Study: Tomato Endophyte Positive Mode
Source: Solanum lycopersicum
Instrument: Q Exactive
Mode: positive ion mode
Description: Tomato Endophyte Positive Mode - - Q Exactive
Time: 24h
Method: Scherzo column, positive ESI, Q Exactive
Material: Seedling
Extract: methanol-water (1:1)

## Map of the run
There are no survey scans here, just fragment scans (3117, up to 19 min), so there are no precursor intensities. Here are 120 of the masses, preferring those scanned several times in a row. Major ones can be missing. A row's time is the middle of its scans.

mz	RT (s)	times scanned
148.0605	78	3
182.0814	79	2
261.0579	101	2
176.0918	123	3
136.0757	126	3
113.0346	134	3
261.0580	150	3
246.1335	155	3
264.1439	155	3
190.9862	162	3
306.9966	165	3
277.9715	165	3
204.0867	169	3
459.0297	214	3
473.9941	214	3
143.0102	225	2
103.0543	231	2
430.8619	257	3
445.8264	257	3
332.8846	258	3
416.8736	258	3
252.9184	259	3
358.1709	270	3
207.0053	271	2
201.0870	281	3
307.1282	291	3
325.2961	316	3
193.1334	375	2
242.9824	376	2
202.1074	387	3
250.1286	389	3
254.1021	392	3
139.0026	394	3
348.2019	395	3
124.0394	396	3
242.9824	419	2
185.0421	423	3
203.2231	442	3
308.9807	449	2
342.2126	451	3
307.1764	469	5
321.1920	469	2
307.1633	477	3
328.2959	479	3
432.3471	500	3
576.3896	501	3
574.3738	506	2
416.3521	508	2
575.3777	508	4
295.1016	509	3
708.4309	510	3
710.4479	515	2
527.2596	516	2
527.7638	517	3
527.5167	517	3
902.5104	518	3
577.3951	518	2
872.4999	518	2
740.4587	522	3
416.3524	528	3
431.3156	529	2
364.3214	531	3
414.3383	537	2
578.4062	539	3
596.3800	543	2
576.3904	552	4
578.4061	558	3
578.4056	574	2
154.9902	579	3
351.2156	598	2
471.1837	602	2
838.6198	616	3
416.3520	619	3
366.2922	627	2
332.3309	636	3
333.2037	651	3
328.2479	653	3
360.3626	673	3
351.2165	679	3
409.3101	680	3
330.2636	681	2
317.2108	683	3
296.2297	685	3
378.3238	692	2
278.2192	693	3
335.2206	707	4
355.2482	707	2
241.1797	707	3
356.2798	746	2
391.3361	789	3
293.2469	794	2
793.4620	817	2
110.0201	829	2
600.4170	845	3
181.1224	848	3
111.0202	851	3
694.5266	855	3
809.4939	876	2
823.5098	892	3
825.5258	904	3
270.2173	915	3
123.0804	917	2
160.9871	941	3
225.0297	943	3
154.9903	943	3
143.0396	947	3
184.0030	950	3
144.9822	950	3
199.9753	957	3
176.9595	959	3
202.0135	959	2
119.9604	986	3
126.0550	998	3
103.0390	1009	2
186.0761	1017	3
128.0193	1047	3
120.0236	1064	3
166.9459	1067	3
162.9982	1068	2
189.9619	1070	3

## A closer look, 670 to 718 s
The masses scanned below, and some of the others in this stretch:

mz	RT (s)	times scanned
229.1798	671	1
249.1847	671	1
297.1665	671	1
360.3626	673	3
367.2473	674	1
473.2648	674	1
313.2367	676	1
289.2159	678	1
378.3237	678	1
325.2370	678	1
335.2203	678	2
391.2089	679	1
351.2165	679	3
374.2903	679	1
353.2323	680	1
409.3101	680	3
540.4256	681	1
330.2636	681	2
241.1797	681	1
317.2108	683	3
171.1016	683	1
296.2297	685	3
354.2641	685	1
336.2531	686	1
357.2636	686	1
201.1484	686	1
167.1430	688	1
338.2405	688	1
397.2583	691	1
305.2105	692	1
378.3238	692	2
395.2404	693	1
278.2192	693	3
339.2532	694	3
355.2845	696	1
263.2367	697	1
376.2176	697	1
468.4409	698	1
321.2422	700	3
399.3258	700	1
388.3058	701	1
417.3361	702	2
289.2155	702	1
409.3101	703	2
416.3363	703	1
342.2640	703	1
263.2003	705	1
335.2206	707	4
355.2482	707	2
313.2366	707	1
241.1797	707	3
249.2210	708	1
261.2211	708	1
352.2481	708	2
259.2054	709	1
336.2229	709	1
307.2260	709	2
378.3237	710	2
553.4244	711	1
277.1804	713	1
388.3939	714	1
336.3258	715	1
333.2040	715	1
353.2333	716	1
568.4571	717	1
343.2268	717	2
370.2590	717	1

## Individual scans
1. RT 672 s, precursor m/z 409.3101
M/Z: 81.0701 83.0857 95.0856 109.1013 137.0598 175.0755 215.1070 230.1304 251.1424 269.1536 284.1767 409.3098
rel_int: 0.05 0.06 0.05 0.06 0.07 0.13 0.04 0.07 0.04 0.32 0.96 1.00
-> Ion C28H41O2+, likely [M+H]+ of C28H40O2; structure open. (p = 0.73). Class: Steroids and steroid derivatives.
Fragment ions: 409.3098: precursor | 284.1767: C19H24O2+• | 269.1536: C18H21O2+ | 251.1424: C18H19O+ | 215.1070: C14H15O2+ | 175.0755: C11H11O2+ | 137.0598: C8H9O2+ | 109.1013: C8H13+ | 95.0856: C7H11+ | 83.0857: C6H11+ | 81.0701: C6H9+
Structure candidates for C28H40O2 [M+H]+, most likely first: CC(C)C(C)C=CC(C)C1CCC2=C3C(=O)C=C4CC(=O)CCC4(C)C3CCC21C (in silico) 15% | something else 85%

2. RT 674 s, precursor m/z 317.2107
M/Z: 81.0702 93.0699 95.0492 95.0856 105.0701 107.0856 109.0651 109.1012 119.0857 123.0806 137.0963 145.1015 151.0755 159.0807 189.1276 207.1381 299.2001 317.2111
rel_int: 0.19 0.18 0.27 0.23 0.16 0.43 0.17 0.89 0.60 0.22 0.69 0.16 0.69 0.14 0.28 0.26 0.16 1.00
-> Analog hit: FA 18:4+1O | CCC=CCC1C(=O)C=CC1CCCCCCCC(=O)O | [M+H-H2O]+ | delta +42.0106 | +C2H2O. 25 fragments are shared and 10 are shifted. Ion formula C20H29O3+. The formula is firmer than the structure.
Fragment ions: 317.2111: precursor | 299.2001: C20H27O2+ | 207.1381: C13H19O2+ | 189.1276: C13H17O+ | 159.0807: C11H11O+ | 151.0755: C9H11O2+ | 145.1015: C11H13+ | 137.0963: C9H13O+ | 123.0806: C8H11O+ | 119.0857: C9H11+ | 109.1012: C8H13+ | 109.0651: C7H9O+ | 107.0856: C8H11+ | 105.0701: C8H9+ | 95.0856: C7H11+ | 95.0492: C6H7O+ | 93.0699: C7H9+ | 81.0702: C6H9+

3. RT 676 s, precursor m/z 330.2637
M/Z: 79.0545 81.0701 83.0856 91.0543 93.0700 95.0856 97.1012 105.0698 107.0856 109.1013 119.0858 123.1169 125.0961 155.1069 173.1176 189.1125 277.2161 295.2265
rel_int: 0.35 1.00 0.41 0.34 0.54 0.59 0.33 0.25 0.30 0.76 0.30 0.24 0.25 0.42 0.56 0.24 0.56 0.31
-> Ion C18H36NO4+, likely [M+NH4]+ of C18H32O4; structure open. (p = 0.96).
Fragment ions: 295.2265: C18H31O3+ | 277.2161: C18H29O2+ | 189.1125: C9H17O4+ | 173.1176: C9H17O3+ | 155.1069: C9H15O2+ | 125.0961: C8H13O+ | 123.1169: C9H15+ | 119.0858: C9H11+ | 109.1013: C8H13+ | 107.0856: C8H11+ | 105.0698: C8H9+ | 97.1012: C7H13+ | 95.0856: C7H11+ | 93.0700: C7H9+ | 91.0543: C7H7+ | 83.0856: C6H11+ | 81.0701: C6H9+ | 79.0545: C6H7+

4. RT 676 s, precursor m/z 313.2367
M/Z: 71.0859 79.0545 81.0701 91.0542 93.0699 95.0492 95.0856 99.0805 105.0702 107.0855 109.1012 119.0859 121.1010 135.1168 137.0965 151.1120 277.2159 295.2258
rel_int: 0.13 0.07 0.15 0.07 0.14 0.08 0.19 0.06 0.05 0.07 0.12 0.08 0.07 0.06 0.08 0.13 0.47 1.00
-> Appears at about the same time as scan 3, and together they fit one molecule, C18H32O4, as [M+NH4]+ there and [M+H]+ here. The ion is then C18H33O4+.
Fragment ions: 295.2258: C18H31O3+ | 277.2159: C18H29O2+ | 151.1120: C10H15O+ | 137.0965: C9H13O+ | 135.1168: C10H15+ | 121.1010: C9H13+ | 119.0859: C9H11+ | 109.1012: C8H13+ | 107.0855: C8H11+ | 105.0702: C8H9+ | 99.0805: C6H11O+ | 95.0856: C7H11+ | 95.0492: C6H7O+ | 93.0699: C7H9+ | 91.0542: C7H7+ | 81.0701: C6H9+ | 79.0545: C6H7+ | 71.0859: C5H11+

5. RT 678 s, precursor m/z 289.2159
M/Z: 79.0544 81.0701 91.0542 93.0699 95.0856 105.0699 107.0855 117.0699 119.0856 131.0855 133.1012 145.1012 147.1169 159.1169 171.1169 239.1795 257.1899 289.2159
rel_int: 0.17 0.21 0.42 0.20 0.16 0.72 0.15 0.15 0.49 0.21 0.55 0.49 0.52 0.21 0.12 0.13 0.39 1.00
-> Composition C19H29O2+; not identified further. (p = 1.00).
Fragment ions: 289.2159: precursor | 257.1899: C18H25O+ | 239.1795: C18H23+ | 171.1169: C13H15+ | 159.1169: C12H15+ | 147.1169: C11H15+ | 145.1012: C11H13+ | 133.1012: C10H13+ | 131.0855: C10H11+ | 119.0856: C9H11+ | 117.0699: C9H9+ | 107.0855: C8H11+ | 105.0699: C8H9+ | 95.0856: C7H11+ | 93.0699: C7H9+ | 91.0542: C7H7+ | 81.0701: C6H9+ | 79.0544: C6H7+

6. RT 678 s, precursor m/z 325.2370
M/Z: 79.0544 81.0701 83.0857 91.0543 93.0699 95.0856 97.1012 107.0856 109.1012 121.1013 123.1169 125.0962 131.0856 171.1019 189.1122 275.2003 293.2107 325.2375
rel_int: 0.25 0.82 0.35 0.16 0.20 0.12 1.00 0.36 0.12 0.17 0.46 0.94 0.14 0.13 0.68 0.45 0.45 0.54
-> Ion C19H33O4+, likely [M+H]+ of C19H32O4; structure open. (p = 0.80).
Fragment ions: 325.2375: precursor | 293.2107: C18H29O3+ | 275.2003: C18H27O2+ | 189.1122: C9H17O4+ | 171.1019: C9H15O3+ | 131.0856: C10H11+ | 125.0962: C8H13O+ | 123.1169: C9H15+ | 121.1013: C9H13+ | 109.1012: C8H13+ | 107.0856: C8H11+ | 97.1012: C7H13+ | 95.0856: C7H11+ | 93.0699: C7H9+ | 91.0543: C7H7+ | 83.0857: C6H11+ | 81.0701: C6H9+ | 79.0544: C6H7+

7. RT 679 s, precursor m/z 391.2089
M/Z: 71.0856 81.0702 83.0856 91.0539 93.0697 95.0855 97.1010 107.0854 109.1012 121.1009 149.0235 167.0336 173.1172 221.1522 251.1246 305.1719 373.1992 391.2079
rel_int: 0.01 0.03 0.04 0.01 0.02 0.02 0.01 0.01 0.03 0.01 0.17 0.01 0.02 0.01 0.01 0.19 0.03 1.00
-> Ion C20H32NaO6+, likely [M+Na]+ of C20H32O6; structure open. (p = 0.93).
Fragment ions: 391.2079: precursor | 373.1992: C20H30NaO5+ | 305.1719: C16H26NaO4+ | 251.1246: C12H20NaO4+ | 221.1522: C12H22NaO2+ | 173.1172: C9H17O3+ | 167.0336: C8H7O4+ | 149.0235: C8H5O3+ | 121.1009: C9H13+ | 109.1012: C8H13+ | 107.0854: C8H11+ | 97.1010: C7H13+ | 95.0855: C7H11+ | 93.0697: C7H9+ | 91.0539: C7H7+ | 83.0856: C6H11+ | 81.0702: C6H9+ | 71.0856: C5H11+
Structure candidates for C20H32O6 [M+Na]+, most likely first: Rhomotoxin, CC1(O)CC23CC(O)C4(O)C(C5OC5C4(C)C)C(C)(O)C2CCC1C3O 6% | C=C(C)C(=O)OCCCCCC(C)(CCCCOC(=O)C(=C)C)C(=O)O 5% | C=C(C)C(=O)OCCCCCC(C)C(=O)OCCCCOC(=O)C(=C)C 5% | something else 84%

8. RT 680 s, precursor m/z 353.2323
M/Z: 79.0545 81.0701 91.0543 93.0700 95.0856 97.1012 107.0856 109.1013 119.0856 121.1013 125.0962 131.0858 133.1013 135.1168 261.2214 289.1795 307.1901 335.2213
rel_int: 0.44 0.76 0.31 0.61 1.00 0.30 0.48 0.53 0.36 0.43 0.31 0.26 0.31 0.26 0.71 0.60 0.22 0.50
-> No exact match. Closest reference: Protolichesterinic acid, C=C1C(=O)OC(CCCCCCCCCCCCC)C1C(=O)O ([M+H]+ 325.2373), shifted by +27.9949 (+CO). (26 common, 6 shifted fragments) That gives C20H32O5 ([M+H]+). The link is tentative.
Fragment ions: 335.2213: C20H31O4+ | 261.2214: C18H29O+ | 135.1168: C10H15+ | 133.1013: C10H13+ | 131.0858: C10H11+ | 125.0962: C8H13O+ | 121.1013: C9H13+ | 119.0856: C9H11+ | 109.1013: C8H13+ | 107.0856: C8H11+ | 97.1012: C7H13+ | 95.0856: C7H11+ | 93.0700: C7H9+ | 91.0543: C7H7+ | 81.0701: C6H9+ | 79.0545: C6H7+

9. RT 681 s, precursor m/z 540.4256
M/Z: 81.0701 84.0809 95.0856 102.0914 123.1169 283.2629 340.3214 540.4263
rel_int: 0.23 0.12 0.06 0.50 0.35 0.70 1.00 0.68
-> Composition C31H58NO6+; not identified further. (p = 0.99). Class: Fatty Acyls.
Fragment ions: 540.4263: precursor | 340.3214: C21H42NO2+ | 283.2629: C18H35O2+ | 123.1169: C9H15+ | 102.0914: C5H12NO+ | 95.0856: C7H11+ | 84.0809: C5H10N+ | 81.0701: C6H9+

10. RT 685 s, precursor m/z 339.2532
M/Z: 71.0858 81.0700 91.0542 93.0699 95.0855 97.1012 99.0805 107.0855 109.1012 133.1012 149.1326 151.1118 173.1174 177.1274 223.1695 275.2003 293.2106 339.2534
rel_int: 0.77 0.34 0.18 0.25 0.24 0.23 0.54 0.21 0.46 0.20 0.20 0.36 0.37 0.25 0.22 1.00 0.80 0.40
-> Ion C20H35O4+, likely [M+H]+ of C20H34O4; structure open. (p = 0.79). Class: Fatty Acyls.
Fragment ions: 339.2534: precursor | 293.2106: C18H29O3+ | 275.2003: C18H27O2+ | 223.1695: C14H23O2+ | 177.1274: C12H17O+ | 173.1174: C9H17O3+ | 151.1118: C10H15O+ | 149.1326: C11H17+ | 133.1012: C10H13+ | 109.1012: C8H13+ | 107.0855: C8H11+ | 99.0805: C6H11O+ | 97.1012: C7H13+ | 95.0855: C7H11+ | 93.0699: C7H9+ | 91.0542: C7H7+ | 81.0700: C6H9+ | 71.0858: C5H11+

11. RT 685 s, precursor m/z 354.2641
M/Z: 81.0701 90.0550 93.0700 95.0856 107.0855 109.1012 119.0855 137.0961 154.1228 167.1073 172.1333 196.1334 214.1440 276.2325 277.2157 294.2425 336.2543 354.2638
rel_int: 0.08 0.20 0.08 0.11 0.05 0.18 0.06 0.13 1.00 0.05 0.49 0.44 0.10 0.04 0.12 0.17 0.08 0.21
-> Composition C20H36NO4+; not identified further. (p = 0.98).
Fragment ions: 354.2638: precursor | 336.2543: C20H34NO3+ | 294.2425: C18H32NO2+ | 277.2157: C18H29O2+ | 276.2325: C18H30NO+ | 214.1440: C11H20NO3+ | 196.1334: C11H18NO2+ | 172.1333: C9H18NO2+ | 167.1073: C10H15O2+ | 154.1228: C9H16NO+ | 137.0961: C9H13O+ | 119.0855: C9H11+ | 109.1012: C8H13+ | 107.0855: C8H11+ | 95.0856: C7H11+ | 93.0700: C7H9+ | 90.0550: C3H8NO2+ | 81.0701: C6H9+

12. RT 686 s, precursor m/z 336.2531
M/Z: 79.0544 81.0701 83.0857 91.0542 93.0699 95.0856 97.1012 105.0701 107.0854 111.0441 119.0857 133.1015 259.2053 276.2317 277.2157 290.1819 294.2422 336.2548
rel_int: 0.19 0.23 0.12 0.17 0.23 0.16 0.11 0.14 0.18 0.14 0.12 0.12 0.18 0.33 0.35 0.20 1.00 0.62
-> Composition C20H34NO3+; not identified further. (p = 1.00).
Fragment ions: 336.2548: precursor | 294.2422: C18H32NO2+ | 277.2157: C18H29O2+ | 276.2317: C18H30NO+ | 259.2053: C18H27O+ | 133.1015: C10H13+ | 119.0857: C9H11+ | 111.0441: C6H7O2+ | 107.0854: C8H11+ | 105.0701: C8H9+ | 97.1012: C7H13+ | 95.0856: C7H11+ | 93.0699: C7H9+ | 91.0542: C7H7+ | 83.0857: C6H11+ | 81.0701: C6H9+ | 79.0544: C6H7+

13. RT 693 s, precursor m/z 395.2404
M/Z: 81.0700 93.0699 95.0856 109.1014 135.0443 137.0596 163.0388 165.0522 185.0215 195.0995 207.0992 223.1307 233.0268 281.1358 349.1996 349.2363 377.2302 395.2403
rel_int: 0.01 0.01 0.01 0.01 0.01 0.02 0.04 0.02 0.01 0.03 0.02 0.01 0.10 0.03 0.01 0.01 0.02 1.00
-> Ion C20H36NaO6+, likely [M+Na]+ of C20H36O6; structure open. (p = 0.93).
Fragment ions: 395.2403: precursor | 377.2302: C20H34NaO5+ | 349.2363: C19H34NaO4+ | 349.1996: C18H30NaO5+ | 281.1358: C13H22NaO5+ | 223.1307: C11H20NaO3+ | 207.0992: C10H16NaO3+ | 195.0995: C9H16NaO3+ | 165.0522: C7H10NaO3+ | 163.0388: C9H7O3+ | 137.0596: C8H9O2+ | 135.0443: C8H7O2+ | 109.1014: C8H13+ | 95.0856: C7H11+ | 93.0699: C7H9+ | 81.0700: C6H9+

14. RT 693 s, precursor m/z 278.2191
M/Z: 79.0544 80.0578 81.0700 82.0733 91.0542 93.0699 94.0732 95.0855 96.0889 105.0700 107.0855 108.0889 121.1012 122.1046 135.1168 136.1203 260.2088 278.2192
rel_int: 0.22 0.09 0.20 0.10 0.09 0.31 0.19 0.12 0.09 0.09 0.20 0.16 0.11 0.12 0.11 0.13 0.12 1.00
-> Composition C18H29O2+; not identified further. What was isolated is the M+1 isotope of that ion. (p = 0.94)

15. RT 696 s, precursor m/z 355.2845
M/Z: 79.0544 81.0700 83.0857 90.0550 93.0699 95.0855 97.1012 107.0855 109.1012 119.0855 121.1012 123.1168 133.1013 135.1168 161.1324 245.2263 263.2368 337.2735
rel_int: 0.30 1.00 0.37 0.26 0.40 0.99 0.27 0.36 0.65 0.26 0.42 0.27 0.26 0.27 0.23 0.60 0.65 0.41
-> Ion C21H39O4+, likely [M+H]+ of C21H38O4; structure open. (p = 0.94).
Fragment ions: 337.2735: C21H37O3+ | 263.2368: C18H31O+ | 245.2263: C18H29+ | 161.1324: C12H17+ | 135.1168: C10H15+ | 133.1013: C10H13+ | 123.1168: C9H15+ | 121.1012: C9H13+ | 119.0855: C9H11+ | 109.1012: C8H13+ | 107.0855: C8H11+ | 97.1012: C7H13+ | 95.0855: C7H11+ | 93.0699: C7H9+ | 83.0857: C6H11+ | 81.0700: C6H9+ | 79.0544: C6H7+

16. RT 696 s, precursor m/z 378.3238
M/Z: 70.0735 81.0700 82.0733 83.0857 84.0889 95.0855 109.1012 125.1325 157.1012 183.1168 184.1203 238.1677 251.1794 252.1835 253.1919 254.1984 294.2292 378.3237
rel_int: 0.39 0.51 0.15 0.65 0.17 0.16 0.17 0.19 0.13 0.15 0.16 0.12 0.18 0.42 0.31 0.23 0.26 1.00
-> Tentative composition C28H41+. What was isolated is the M+1 isotope of that ion.

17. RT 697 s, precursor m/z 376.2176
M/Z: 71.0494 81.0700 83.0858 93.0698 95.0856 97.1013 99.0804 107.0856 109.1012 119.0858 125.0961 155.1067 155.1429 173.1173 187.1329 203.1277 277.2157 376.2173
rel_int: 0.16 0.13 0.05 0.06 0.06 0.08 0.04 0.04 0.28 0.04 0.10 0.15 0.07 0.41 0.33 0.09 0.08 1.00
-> By mass alone: 173.1173 C9H17O3+, 155.1429 C10H19O+, 155.1067 C9H15O2+, 125.0961 C8H13O+, 119.0858 C9H11+, 109.1012 C8H13+, 107.0856 C8H11+, 99.0804 C6H11O+, 97.1013 C7H13+, 95.0856 C7H11+, 93.0698 C7H9+, 83.0858 C6H11+, 81.0700 C6H9+, 71.0494 C4H7O+.

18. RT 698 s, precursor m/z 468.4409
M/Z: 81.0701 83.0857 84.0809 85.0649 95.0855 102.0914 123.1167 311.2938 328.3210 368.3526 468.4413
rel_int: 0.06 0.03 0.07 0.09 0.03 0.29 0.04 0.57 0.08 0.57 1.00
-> [M+H]+ of C29H57NO3; probably CCCCCCCCCCCCCCCCCC(=O)OCCN1C(C)(C)CC(O)CC1(C)C or a near isomer. (p = 0.71). Class: Fatty Acyls.
Fragment ions: 468.4413: precursor | 368.3526: C23H46NO2+ | 328.3210: C20H42NO2+ | 311.2938: C20H39O2+ | 123.1167: C9H15+ | 102.0914: C5H12NO+ | 95.0855: C7H11+ | 85.0649: C5H9O+ | 84.0809: C5H10N+ | 83.0857: C6H11+ | 81.0701: C6H9+

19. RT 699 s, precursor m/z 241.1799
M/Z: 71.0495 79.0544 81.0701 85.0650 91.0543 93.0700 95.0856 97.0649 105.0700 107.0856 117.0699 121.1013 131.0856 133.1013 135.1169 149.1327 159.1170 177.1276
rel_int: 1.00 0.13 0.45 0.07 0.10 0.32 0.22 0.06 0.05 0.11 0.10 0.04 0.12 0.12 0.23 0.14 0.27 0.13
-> Ion C14H25O3+, likely [M+H]+ of C14H24O3; structure open. (p = 0.87).
Fragment ions: 177.1276: C12H17O+ | 159.1170: C12H15+ | 149.1327: C11H17+ | 135.1169: C10H15+ | 131.0856: C10H11+ | 121.1013: C9H13+ | 117.0699: C9H9+ | 107.0856: C8H11+ | 105.0700: C8H9+ | 97.0649: C6H9O+ | 95.0856: C7H11+ | 93.0700: C7H9+ | 91.0543: C7H7+ | 85.0650: C5H9O+ | 81.0701: C6H9+ | 79.0544: C6H7+ | 71.0495: C4H7O+
Structure candidates for C14H24O3 [M+H]+, most likely first: methyl 12-methoxydodeca-9,11-dienoate, COC=CC=CCCCCCCCC(=O)OC 21% | something else 79%

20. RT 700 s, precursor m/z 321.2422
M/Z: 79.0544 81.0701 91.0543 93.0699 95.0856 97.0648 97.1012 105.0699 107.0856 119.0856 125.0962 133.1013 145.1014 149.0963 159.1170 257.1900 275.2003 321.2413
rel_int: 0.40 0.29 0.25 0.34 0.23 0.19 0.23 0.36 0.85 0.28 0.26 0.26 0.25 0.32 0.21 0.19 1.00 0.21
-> A weak lead: FA 18:4;O ethyl ester, C20H32O3, [M+H]+. (p = 0.69).
Fragment ions: 321.2413: precursor | 275.2003: C18H27O2+ | 257.1900: C18H25O+ | 159.1170: C12H15+ | 149.0963: C10H13O+ | 145.1014: C11H13+ | 133.1013: C10H13+ | 125.0962: C8H13O+ | 119.0856: C9H11+ | 107.0856: C8H11+ | 105.0699: C8H9+ | 97.1012: C7H13+ | 97.0648: C6H9O+ | 95.0856: C7H11+ | 93.0699: C7H9+ | 91.0543: C7H7+ | 81.0701: C6H9+ | 79.0544: C6H7+

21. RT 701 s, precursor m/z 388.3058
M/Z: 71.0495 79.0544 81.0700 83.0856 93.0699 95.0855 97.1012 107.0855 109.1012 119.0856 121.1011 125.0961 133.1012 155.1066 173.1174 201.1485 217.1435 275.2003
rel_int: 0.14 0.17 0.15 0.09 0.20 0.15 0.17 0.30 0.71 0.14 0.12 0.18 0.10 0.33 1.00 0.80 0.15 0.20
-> Ion C21H42NO5+, likely [M+NH4]+ of C21H38O5; structure open. (p = 0.81).
Fragment ions: 275.2003: C18H27O2+ | 217.1435: C11H21O4+ | 201.1485: C11H21O3+ | 173.1174: C9H17O3+ | 155.1066: C9H15O2+ | 133.1012: C10H13+ | 125.0961: C8H13O+ | 121.1011: C9H13+ | 119.0856: C9H11+ | 109.1012: C8H13+ | 107.0855: C8H11+ | 97.1012: C7H13+ | 95.0855: C7H11+ | 93.0699: C7H9+ | 83.0856: C6H11+ | 81.0700: C6H9+ | 79.0544: C6H7+ | 71.0495: C4H7O+

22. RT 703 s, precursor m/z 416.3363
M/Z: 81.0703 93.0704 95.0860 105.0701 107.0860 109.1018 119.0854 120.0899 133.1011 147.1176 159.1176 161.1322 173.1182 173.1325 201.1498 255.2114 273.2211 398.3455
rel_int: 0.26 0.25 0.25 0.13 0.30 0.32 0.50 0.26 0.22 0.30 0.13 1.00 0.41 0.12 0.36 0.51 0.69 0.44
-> By mass alone: 173.1325 C13H17+, 161.1322 C12H17+, 147.1176 C11H15+, 133.1011 C10H13+, 119.0854 C9H11+, 109.1018 C8H13+, 107.0860 C8H11+, 105.0701 C8H9+, 95.0860 C7H11+, 93.0704 C7H9+, 81.0703 C6H9+. Ranked ion formulas (unconfirmed): C23H46NO5+ 0.45.

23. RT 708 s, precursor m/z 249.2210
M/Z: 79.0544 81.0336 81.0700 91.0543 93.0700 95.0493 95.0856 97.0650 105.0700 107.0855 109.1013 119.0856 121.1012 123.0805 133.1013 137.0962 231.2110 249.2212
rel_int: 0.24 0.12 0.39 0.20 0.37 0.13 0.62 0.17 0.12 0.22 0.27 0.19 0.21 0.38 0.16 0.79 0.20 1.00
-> Composition C17H29O+; not identified further. (p = 0.99).
Fragment ions: 249.2212: precursor | 231.2110: C17H27+ | 137.0962: C9H13O+ | 133.1013: C10H13+ | 123.0805: C8H11O+ | 121.1012: C9H13+ | 119.0856: C9H11+ | 109.1013: C8H13+ | 107.0855: C8H11+ | 105.0700: C8H9+ | 97.0650: C6H9O+ | 95.0856: C7H11+ | 95.0493: C6H7O+ | 93.0700: C7H9+ | 91.0543: C7H7+ | 81.0700: C6H9+ | 81.0336: C5H5O+ | 79.0544: C6H7+

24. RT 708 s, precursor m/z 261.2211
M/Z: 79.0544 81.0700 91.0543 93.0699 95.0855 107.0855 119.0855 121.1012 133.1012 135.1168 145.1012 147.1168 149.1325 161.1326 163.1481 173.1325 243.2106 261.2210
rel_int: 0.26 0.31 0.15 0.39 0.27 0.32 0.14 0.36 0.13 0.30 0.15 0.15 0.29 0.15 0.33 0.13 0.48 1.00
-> Composition C18H29O+; not identified further. (p = 1.00). Class: Fatty Acyls.
Fragment ions: 261.2210: precursor | 243.2106: C18H27+ | 173.1325: C13H17+ | 163.1481: C12H19+ | 161.1326: C12H17+ | 149.1325: C11H17+ | 147.1168: C11H15+ | 145.1012: C11H13+ | 135.1168: C10H15+ | 133.1012: C10H13+ | 121.1012: C9H13+ | 119.0855: C9H11+ | 107.0855: C8H11+ | 95.0855: C7H11+ | 93.0699: C7H9+ | 91.0543: C7H7+ | 81.0700: C6H9+ | 79.0544: C6H7+

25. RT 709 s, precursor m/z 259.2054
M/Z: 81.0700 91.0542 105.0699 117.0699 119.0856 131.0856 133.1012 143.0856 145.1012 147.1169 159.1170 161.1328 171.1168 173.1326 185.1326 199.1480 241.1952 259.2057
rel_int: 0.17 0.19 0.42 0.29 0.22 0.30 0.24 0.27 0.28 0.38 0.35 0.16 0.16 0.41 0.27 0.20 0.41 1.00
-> Composition C18H27O+; not identified further. (p = 1.00). Class: Fatty Acyls.
Fragment ions: 259.2057: precursor | 241.1952: C18H25+ | 199.1480: C15H19+ | 185.1326: C14H17+ | 173.1326: C13H17+ | 171.1168: C13H15+ | 161.1328: C12H17+ | 159.1170: C12H15+ | 147.1169: C11H15+ | 145.1012: C11H13+ | 143.0856: C11H11+ | 133.1012: C10H13+ | 131.0856: C10H11+ | 119.0856: C9H11+ | 117.0699: C9H9+ | 105.0699: C8H9+ | 91.0542: C7H7+ | 81.0700: C6H9+

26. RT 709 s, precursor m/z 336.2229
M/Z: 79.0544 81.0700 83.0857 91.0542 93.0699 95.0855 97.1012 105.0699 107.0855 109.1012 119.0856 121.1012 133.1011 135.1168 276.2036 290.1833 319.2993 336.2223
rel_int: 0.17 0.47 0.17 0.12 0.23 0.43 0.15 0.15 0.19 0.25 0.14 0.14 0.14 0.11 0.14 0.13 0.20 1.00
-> Ion C18H32NaO4+, likely [M+Na]+ of C18H32O4; structure open. What was isolated is the M+1 isotope of that ion. (p = 0.84)

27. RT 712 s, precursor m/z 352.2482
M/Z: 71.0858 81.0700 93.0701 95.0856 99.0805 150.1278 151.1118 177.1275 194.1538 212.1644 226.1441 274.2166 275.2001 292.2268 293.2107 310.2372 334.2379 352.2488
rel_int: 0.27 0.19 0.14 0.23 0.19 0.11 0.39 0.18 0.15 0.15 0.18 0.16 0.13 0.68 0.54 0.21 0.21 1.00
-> Composition C20H34NO4+; not identified further. (p = 0.99).
Fragment ions: 352.2488: precursor | 334.2379: C20H32NO3+ | 310.2372: C18H32NO3+ | 293.2107: C18H29O3+ | 292.2268: C18H30NO2+ | 275.2001: C18H27O2+ | 274.2166: C18H28NO+ | 226.1441: C12H20NO3+ | 212.1644: C12H22NO2+ | 194.1538: C12H20NO+ | 177.1275: C12H17O+ | 151.1118: C10H15O+ | 150.1278: C10H16N+ | 99.0805: C6H11O+ | 95.0856: C7H11+ | 93.0701: C7H9+ | 81.0700: C6H9+ | 71.0858: C5H11+

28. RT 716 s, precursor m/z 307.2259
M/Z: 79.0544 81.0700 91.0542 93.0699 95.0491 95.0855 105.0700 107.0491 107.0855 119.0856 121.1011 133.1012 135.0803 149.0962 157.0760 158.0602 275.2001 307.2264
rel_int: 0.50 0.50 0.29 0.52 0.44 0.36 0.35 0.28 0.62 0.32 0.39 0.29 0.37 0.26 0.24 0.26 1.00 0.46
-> Composition C19H31O3+; not identified further. (p = 1.00).
Fragment ions: 307.2264: precursor | 275.2001: C18H27O2+ | 149.0962: C10H13O+ | 135.0803: C9H11O+ | 133.1012: C10H13+ | 121.1011: C9H13+ | 119.0856: C9H11+ | 107.0855: C8H11+ | 107.0491: C7H7O+ | 105.0700: C8H9+ | 95.0855: C7H11+ | 95.0491: C6H7O+ | 93.0699: C7H9+ | 91.0542: C7H7+ | 81.0700: C6H9+ | 79.0544: C6H7+

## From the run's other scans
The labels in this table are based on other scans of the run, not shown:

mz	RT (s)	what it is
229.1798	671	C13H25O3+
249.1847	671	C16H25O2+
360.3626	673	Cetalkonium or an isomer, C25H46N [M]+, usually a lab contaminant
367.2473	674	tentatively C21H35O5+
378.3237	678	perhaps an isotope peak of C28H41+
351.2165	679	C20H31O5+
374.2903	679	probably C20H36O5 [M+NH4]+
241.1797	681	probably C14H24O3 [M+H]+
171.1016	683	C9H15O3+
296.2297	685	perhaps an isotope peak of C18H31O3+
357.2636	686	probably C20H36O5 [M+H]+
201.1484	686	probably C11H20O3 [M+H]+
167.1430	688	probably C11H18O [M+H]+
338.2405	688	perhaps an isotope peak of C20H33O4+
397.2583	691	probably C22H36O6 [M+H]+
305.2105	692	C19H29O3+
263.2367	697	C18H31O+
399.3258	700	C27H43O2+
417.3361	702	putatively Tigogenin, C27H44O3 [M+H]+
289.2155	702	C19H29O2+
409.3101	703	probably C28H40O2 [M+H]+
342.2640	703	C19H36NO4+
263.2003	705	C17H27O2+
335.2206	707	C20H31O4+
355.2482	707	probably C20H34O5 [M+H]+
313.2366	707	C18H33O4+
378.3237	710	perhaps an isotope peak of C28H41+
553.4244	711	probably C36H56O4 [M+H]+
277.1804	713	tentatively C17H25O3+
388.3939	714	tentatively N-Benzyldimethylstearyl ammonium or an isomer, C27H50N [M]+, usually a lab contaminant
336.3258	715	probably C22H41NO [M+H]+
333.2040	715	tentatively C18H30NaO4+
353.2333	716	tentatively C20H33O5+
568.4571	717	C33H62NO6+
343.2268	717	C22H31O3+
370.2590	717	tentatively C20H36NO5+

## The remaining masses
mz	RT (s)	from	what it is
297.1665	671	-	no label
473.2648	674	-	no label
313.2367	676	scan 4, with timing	probably [M+H]+ of the molecule that gives 330.2636 (C18H32O4)
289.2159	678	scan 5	C19H29O2+
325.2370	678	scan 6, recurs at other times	probably C19H32O4 [M+H]+ (perhaps background, or a peak's tail)
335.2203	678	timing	probably [M+Na]+ of the molecule that gives 330.2636 (C18H32O4)
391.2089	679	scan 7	probably C20H32O6 [M+Na]+
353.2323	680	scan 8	probably C20H32O5 [M+H]+
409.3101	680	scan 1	probably C28H40O2 [M+H]+
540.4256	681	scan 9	C31H58NO6+
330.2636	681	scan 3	probably C18H32O4 [M+NH4]+
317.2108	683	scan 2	C20H29O3+
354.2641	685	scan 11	C20H36NO4+
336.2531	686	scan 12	C20H34NO3+
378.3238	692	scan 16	perhaps an isotope peak of C28H41+
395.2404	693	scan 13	probably C20H36O6 [M+Na]+
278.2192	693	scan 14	perhaps an isotope peak of C18H29O2+
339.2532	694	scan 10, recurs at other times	probably C20H34O4 [M+H]+ (perhaps background, or a peak's tail)
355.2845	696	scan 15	probably C21H38O4 [M+H]+
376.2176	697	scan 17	no label
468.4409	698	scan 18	likely CCCCCCCCCCCCCCCCCC(=O)OCCN1C(C)(C)CC(O)CC1(C)C or an isomer, C29H57NO3 [M+H]+, usually a lab contaminant
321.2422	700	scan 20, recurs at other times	tentatively FA 18:4;O ethyl ester, C20H32O3 [M+H]+ (perhaps background, or a peak's tail)
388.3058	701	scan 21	probably C21H38O5 [M+NH4]+
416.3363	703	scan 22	no label
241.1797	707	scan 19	probably C14H24O3 [M+H]+
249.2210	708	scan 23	C17H29O+
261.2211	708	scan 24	C18H29O+
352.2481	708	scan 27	C20H34NO4+
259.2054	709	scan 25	C18H27O+
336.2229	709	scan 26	perhaps an isotope peak of C18H32NaO4+
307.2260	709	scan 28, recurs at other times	C19H31O3+ (perhaps background, or a peak's tail)

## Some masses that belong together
- At 681 s, 3 masses probably come from one molecule, C18H32O4: 330.2636 [M+NH4]+, 313.2367 [M+H]+ and 335.2203 [M+Na]+.